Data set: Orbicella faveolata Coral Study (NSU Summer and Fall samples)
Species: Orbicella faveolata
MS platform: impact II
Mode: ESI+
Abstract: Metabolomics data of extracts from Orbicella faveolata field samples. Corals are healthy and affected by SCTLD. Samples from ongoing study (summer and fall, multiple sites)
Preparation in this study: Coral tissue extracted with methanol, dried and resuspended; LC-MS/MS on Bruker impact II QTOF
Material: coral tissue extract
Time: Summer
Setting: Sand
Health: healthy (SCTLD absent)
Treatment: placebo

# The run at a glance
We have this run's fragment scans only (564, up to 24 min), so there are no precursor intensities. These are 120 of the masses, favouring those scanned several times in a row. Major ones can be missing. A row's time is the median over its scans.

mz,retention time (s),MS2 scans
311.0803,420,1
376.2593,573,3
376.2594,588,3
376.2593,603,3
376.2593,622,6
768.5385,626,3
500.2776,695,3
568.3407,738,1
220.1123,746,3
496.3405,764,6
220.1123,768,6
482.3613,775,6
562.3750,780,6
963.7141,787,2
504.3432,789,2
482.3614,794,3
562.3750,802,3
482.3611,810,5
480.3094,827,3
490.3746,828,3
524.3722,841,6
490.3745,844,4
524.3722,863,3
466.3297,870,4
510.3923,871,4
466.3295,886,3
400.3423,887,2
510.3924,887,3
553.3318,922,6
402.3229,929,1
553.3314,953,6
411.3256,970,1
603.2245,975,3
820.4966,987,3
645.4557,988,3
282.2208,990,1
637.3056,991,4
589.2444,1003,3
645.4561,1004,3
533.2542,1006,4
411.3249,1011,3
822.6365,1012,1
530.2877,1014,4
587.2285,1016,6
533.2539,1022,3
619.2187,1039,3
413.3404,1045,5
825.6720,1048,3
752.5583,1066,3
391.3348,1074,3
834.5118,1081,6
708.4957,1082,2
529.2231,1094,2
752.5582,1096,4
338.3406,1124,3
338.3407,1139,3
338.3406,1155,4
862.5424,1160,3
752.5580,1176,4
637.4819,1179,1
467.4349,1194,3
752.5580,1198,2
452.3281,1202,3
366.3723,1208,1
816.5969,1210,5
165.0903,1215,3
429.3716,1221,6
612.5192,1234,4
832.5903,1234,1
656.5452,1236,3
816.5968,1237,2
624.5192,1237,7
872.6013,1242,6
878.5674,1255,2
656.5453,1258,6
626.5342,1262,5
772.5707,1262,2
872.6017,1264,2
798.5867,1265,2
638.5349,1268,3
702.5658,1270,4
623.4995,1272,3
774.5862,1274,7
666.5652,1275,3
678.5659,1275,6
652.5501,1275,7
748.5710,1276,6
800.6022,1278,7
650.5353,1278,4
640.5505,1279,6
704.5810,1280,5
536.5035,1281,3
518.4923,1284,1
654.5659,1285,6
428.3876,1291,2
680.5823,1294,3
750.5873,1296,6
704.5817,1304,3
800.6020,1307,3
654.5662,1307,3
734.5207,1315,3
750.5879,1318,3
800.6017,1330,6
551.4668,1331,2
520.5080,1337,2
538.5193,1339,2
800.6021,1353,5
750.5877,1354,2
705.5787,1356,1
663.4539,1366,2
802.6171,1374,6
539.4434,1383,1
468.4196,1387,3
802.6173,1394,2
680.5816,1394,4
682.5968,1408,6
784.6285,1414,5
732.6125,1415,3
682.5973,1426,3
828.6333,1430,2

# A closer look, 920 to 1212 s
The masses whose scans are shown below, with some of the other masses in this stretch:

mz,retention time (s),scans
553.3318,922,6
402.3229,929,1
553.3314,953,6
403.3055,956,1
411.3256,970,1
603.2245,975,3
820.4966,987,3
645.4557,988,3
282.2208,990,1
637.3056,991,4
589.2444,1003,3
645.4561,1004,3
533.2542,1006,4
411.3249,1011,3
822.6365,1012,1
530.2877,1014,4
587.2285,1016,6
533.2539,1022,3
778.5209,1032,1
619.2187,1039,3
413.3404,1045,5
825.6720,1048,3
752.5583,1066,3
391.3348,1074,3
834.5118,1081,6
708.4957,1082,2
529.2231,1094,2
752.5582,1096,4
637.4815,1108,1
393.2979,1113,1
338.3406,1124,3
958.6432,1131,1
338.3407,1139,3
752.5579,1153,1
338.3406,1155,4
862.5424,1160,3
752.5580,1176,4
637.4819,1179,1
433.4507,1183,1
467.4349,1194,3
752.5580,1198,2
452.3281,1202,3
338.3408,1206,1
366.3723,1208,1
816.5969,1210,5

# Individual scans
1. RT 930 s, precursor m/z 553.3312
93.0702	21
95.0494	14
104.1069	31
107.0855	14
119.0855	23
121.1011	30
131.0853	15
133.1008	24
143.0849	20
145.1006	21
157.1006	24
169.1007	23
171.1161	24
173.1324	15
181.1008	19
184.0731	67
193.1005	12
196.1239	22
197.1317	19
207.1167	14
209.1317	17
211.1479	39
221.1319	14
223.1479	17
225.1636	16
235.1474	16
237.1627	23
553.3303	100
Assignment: Low-mass fragments fit 173.1324 C13H17+, 121.1011 C9H13+, 119.0855 C9H11+, 104.1069 C5H14NO+, 93.0702 C7H9+. Commonly read as 104.1069 (choline), though other structures fit.

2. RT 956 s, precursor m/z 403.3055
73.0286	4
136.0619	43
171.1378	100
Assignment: Tentatively Triethylene glycol bis(2-ethylhexanoate), CCCCC(CC)C(=O)OCCOCCOCCOC(=O)C(CC)CCCC or a related isomer (C22H42O6, [M+H]+). This scan alone may not settle the call.
Structure candidates for C22H42O6 [M+H]+, most likely first:
- Triethylene glycol bis(2-ethylhexanoate), CCCCC(CC)C(=O)OCCOCCOCCOC(=O)C(CC)CCCC: 0.27
- CCCCC(CC)C(=O)OC(C)OCCOC(C)OC(=O)C(CC)CCCC: 0.04
- something else: 0.69

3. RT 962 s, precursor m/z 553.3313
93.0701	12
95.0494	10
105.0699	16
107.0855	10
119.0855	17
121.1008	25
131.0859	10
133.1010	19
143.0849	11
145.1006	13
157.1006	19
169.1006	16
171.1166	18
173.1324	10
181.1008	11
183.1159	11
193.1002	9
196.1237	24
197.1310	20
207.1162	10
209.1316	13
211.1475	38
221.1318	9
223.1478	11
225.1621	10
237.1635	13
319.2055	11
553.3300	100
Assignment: Ranked ion formulas (unconfirmed): C37H45O4+ 0.82. Under C37H45O4+: peaks explained: 211.1475 C16H19+, 121.1008 C9H13+.

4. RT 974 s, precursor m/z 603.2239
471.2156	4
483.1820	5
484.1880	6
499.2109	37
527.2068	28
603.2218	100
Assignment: Ranked ion formulas (unconfirmed): C34H35O10+ 0.18.

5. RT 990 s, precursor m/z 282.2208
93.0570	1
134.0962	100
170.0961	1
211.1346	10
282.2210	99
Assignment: Likely DBDPA, CC(C)(C)c1ccc(Nc2ccc(C(C)(C)C)cc2)cc1 (C20H27N, [M+H]+). Likely class: Benzene and substituted derivatives.
Structure candidates for C20H27N [M+H]+, most likely first:
- DBDPA, CC(C)(C)c1ccc(Nc2ccc(C(C)(C)C)cc2)cc1: 0.77
- N-phenyl-4-(2,4,4-trimethylpentan-2-yl)aniline, CC(C)(C)CC(C)(C)c1ccc(Nc2ccccc2)cc1: 0.18
- something else: 0.05

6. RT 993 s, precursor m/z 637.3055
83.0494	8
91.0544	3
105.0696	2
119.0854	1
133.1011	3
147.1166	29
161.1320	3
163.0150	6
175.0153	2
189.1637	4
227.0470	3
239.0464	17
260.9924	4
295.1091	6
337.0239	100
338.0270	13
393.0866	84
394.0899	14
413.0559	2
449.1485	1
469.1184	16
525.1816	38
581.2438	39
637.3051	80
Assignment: Neutral losses: C4H8 to 581.2438. [M+H]+ of C33H50O8P2; best candidate, uncertain: CC(C)(C)c1ccc(OP2(=O)OCC3(CO2)COP(=O)(Oc2ccc(C(C)(C)C)cc2C(C)(C)C)OC3)c(C(C)(C)C)c1. This scan alone may not settle the call.
Structure candidates for C33H50O8P2 [M+H]+, most likely first:
- CC(C)(C)c1ccc(OP2(=O)OCC3(CO2)COP(=O)(Oc2ccc(C(C)(C)C)cc2C(C)(C)C)OC3)c(C(C)(C)C)c1: 0.60
- something else: 0.40

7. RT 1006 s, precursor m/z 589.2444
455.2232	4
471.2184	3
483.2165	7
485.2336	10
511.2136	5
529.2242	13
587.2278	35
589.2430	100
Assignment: Neutral losses: C2H4O2 to 529.2242. Ion formula probably C35H33N4O5+.

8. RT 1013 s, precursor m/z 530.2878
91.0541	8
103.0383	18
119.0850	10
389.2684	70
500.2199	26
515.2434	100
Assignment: Neutral losses: C2H8NO4P to 389.2684. Low-mass fragments fit 103.0383 C4H7O3+, 91.0541 C7H7+.

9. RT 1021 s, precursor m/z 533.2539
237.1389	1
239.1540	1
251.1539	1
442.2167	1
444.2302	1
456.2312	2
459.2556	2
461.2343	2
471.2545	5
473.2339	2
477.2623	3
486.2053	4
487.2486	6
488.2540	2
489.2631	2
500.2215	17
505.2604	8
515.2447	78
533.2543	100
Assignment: Neutral losses: H2O to 515.2447, CO to 505.2604. C33H33N4O3+; most likely C33H32N4O3 as [M+H]+. No structure assigned. Likely class: Tetrapyrroles and derivatives.

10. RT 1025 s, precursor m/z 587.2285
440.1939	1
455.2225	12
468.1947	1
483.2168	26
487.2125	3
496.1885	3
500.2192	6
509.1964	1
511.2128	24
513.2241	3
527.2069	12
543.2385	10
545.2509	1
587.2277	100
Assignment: Neutral losses: CO2 to 543.2385, C2H4O2 to 527.2069. Ion formula probably C35H31N4O5+. This scan alone may not settle the call.
Structure candidates for C35H30N4O5 [M+H]+, most likely first:
- C=CC1=C(C)c2cc3[nH]c(c(C=CC(=O)O)c3C)c3c4nc(cc5[nH]c(cc1n2)c(C)c5C=C)C(C)=C4C(=O)C3C(=O)OC: 0.27
- something else: 0.73

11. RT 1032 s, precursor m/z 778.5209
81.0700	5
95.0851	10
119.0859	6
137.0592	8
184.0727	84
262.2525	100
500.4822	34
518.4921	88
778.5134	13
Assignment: Low-mass fragments fit 119.0859 C9H11+, 81.0700 C6H9+.

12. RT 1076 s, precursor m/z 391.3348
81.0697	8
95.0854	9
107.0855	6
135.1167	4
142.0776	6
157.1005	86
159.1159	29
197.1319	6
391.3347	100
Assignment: Ion formula probably C29H43+. Another ion of the same compound would help confirm this.

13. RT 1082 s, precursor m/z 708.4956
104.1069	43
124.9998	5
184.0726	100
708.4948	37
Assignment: A weak lead: LPC 32:6, C40H70NO7P, [M+H]+.

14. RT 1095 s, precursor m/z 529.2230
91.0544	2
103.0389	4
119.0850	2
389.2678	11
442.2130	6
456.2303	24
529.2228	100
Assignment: Low-mass fragments fit 103.0389 C4H7O3+, 91.0544 C7H7+.

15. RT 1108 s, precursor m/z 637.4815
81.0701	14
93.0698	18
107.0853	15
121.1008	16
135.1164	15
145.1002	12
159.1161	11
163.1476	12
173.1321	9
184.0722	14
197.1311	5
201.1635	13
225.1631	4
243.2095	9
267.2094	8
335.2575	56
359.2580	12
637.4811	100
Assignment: Peaks explained: 335.2575 C21H35O3+, 93.0698 C7H9+. C41H65O5+; most likely C41H64O5 as [M+H]+. No structure assigned.

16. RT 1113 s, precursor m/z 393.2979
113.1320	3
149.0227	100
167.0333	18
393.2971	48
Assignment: Ion formula probably C24H41O4+. This scan alone may not settle the call.

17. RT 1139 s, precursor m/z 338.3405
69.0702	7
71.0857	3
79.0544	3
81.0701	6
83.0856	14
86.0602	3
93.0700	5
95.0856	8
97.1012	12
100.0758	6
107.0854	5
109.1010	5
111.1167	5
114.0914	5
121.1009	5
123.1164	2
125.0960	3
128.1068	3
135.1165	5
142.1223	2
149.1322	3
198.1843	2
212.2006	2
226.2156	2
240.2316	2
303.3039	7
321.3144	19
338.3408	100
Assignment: Neutral losses: NH3 to 321.3144, H2O + NH3 to 303.3039. C22H44NO+; most likely C22H43NO as [M+H]+. No structure assigned. Likely class: Fatty Acyls.

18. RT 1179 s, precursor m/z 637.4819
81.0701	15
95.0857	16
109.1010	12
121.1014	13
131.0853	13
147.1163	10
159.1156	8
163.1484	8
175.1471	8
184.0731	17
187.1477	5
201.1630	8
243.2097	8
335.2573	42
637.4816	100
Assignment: Ranked ion formulas (unconfirmed): C41H65O5+ 0.62. The first would be C41H64O5 as [M+H]+. Under C41H65O5+: peaks explained: 335.2573 C21H35O3+, 131.0853 C10H11+, 121.1014 C9H13+, 109.1010 C8H13+, 95.0857 C7H11+, 81.0701 C6H9+.

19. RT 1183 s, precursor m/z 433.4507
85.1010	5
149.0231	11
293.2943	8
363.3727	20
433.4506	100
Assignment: Assigned product ions: 363.3727 C24H47N2+, 293.2943 C19H37N2+, 85.1010 C6H13+. Tentatively 1-decyl-3-pentyl-2-undecylimidazol-3-ium, CCCCCCCCCCCc1n(CCCCCCCCCC)cc[n+]1CCCCC or a related isomer (C29H57N2, [M]+).
Structure candidates for C29H57N2 [M]+, most likely first:
- 1-decyl-3-pentyl-2-undecylimidazol-3-ium, CCCCCCCCCCCc1n(CCCCCCCCCC)cc[n+]1CCCCC: 0.33
- something else: 0.67

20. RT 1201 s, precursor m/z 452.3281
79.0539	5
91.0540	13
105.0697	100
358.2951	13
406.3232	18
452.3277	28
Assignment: Neutral losses: CH2O2 to 406.3232. Low-mass fragments fit 105.0697 C8H9+, 91.0540 C7H7+.

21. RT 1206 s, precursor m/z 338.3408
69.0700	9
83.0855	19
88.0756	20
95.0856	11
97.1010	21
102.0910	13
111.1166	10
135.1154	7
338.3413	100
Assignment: Assigned product ions: 97.1010 C7H13+, 88.0756 C4H10NO+, 83.0855 C6H11+. A weak lead: FA 22:1 amide, C22H43NO, [M+H]+.

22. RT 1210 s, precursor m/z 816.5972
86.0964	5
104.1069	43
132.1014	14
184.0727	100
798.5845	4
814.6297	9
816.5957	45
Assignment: Low-mass fragments fit 104.1069 C5H14NO+, 86.0964 C5H12N+. Commonly read as 104.1069 (choline), though other structures fit.

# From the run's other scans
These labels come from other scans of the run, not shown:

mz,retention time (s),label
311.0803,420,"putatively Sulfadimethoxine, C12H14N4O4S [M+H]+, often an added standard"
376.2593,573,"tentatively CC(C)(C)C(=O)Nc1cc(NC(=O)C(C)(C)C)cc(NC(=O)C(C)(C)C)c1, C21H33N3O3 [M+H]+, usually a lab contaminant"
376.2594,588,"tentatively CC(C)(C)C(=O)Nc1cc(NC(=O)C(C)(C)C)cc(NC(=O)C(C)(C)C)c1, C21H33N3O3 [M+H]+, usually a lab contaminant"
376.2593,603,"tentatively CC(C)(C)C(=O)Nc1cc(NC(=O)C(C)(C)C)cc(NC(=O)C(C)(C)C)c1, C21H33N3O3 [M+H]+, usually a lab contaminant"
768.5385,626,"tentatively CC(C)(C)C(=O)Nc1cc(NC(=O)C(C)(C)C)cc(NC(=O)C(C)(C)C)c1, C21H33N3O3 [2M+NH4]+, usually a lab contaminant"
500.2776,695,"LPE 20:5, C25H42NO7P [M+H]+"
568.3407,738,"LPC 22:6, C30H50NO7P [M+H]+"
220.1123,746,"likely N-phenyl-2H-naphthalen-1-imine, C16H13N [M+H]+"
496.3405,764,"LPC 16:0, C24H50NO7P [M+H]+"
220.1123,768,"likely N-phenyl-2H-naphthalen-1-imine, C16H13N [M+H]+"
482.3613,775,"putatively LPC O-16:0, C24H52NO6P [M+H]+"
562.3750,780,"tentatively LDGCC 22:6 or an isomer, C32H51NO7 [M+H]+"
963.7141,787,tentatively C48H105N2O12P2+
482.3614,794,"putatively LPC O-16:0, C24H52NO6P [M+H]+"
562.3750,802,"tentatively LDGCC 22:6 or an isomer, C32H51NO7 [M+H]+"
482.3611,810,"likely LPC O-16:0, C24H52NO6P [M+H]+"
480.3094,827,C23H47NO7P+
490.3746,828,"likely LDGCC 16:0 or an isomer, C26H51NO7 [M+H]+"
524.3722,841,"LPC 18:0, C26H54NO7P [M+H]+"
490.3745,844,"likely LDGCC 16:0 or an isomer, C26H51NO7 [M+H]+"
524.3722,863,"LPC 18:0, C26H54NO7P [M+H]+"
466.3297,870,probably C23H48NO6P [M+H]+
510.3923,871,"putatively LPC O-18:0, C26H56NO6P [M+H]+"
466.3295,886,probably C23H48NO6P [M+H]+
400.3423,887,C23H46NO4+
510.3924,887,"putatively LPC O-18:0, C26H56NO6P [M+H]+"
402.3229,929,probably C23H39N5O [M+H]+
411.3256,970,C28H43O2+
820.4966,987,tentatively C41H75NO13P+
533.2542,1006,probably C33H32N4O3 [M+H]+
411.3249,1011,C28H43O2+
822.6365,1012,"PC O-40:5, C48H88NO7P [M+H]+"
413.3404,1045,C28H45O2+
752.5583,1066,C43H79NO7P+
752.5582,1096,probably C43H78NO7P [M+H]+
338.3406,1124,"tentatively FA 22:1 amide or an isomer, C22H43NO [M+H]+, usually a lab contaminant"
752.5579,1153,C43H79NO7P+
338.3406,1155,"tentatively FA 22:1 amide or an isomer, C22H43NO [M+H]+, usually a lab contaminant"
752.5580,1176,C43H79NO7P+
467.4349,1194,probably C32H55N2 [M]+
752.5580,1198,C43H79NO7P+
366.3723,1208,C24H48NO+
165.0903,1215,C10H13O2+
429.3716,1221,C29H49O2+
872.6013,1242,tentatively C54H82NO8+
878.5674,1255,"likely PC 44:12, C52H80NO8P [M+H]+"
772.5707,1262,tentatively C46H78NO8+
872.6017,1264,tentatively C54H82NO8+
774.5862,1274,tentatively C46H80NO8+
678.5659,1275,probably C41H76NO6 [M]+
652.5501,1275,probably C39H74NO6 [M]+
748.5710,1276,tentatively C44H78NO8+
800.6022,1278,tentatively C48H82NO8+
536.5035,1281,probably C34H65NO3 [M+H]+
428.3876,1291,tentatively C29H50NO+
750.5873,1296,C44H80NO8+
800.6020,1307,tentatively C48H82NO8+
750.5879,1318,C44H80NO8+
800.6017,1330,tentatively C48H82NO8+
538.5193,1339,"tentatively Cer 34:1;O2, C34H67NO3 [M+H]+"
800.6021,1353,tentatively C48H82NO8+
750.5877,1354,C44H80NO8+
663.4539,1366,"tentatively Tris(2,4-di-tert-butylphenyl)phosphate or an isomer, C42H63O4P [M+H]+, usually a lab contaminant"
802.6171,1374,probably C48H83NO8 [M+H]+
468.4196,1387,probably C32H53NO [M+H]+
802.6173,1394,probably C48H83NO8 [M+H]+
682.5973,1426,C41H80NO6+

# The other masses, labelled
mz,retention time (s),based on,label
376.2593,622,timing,"probably [M+H]+ of the molecule that gives 768.5385 (C21H33N3O3), usually a lab contaminant"
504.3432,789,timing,probably [M+Na]+ of the molecule that gives 482.3614 (putatively LPC O-16:0)
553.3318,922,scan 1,unlabelled
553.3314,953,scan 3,unlabelled
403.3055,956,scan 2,"tentatively Triethylene glycol bis(2-ethylhexanoate) or an isomer, C22H42O6 [M+H]+, usually a lab contaminant"
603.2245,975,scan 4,unlabelled
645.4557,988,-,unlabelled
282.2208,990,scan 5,"likely DBDPA, C20H27N [M+H]+, usually a lab contaminant"
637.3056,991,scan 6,"tentatively CC(C)(C)c1ccc(OP2(=O)OCC3(CO2)COP(=O)(Oc2ccc(C(C)(C)C)cc2C(C)(C)C)OC3)c(C(C)(C)C)c1, C33H50O8P2 [M+H]+, usually a lab contaminant"
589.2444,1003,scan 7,tentatively C35H33N4O5+
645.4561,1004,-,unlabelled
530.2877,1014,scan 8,unlabelled
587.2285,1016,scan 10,tentatively C35H31N4O5+
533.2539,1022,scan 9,probably C33H32N4O3 [M+H]+
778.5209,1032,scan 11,unlabelled
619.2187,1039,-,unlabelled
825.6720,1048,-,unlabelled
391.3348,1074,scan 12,tentatively C29H43+
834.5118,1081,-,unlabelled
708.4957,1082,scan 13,"tentatively LPC 32:6, C40H70NO7P [M+H]+"
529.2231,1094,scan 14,unlabelled
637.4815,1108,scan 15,probably C41H64O5 [M+H]+
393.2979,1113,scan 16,tentatively C24H41O4+
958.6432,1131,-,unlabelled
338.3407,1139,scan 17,probably C22H43NO [M+H]+
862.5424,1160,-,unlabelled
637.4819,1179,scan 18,unlabelled
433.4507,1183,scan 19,"tentatively 1-decyl-3-pentyl-2-undecylimidazol-3-ium or an isomer, C29H57N2 [M]+"
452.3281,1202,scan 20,unlabelled
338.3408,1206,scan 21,"tentatively FA 22:1 amide, C22H43NO [M+H]+, usually a lab contaminant"
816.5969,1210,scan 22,unlabelled
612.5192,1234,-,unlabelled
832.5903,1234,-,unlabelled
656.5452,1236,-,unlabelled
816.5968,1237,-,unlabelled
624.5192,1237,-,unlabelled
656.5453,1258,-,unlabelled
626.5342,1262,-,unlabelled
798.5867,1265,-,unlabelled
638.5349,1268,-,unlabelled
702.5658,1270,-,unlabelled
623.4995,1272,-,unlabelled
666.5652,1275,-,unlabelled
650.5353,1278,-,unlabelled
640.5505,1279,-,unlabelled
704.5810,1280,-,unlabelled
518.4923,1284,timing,probably [M+H-H2O]+ of the molecule that gives 536.5035 (C34H65NO3)
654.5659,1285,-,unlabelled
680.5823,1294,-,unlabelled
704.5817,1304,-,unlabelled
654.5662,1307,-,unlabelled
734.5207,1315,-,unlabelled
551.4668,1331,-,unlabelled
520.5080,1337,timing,probably [M+H-H2O]+ of the molecule that gives 538.5193 (tentatively Cer 34:1;O2)
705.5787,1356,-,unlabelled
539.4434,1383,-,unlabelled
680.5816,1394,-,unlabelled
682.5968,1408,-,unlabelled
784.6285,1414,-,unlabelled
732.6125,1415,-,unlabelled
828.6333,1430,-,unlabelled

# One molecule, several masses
- At 626 s, 2 masses probably come from one molecule, tentatively CC(C)(C)C(=O)Nc1cc(NC(=O)C(C)(C)C)cc(NC(=O)C(C)(C)C)c1 (C21H33N3O3), usually a lab contaminant: 768.5385 [2M+NH4]+ and 376.2593 [M+H]+.
- At 794 s, 2 masses probably come from one molecule, putatively LPC O-16:0 (C24H52NO6P): 482.3614 [M+H]+ and 504.3432 [M+Na]+.
- At 1281 s, 2 masses probably come from one molecule, C34H65NO3: 536.5035 [M+H]+ and 518.4923 [M+H-H2O]+.
- At 1339 s, 2 masses probably come from one molecule, tentatively Cer 34:1;O2 (C34H67NO3): 538.5193 [M+H]+ and 520.5080 [M+H-H2O]+.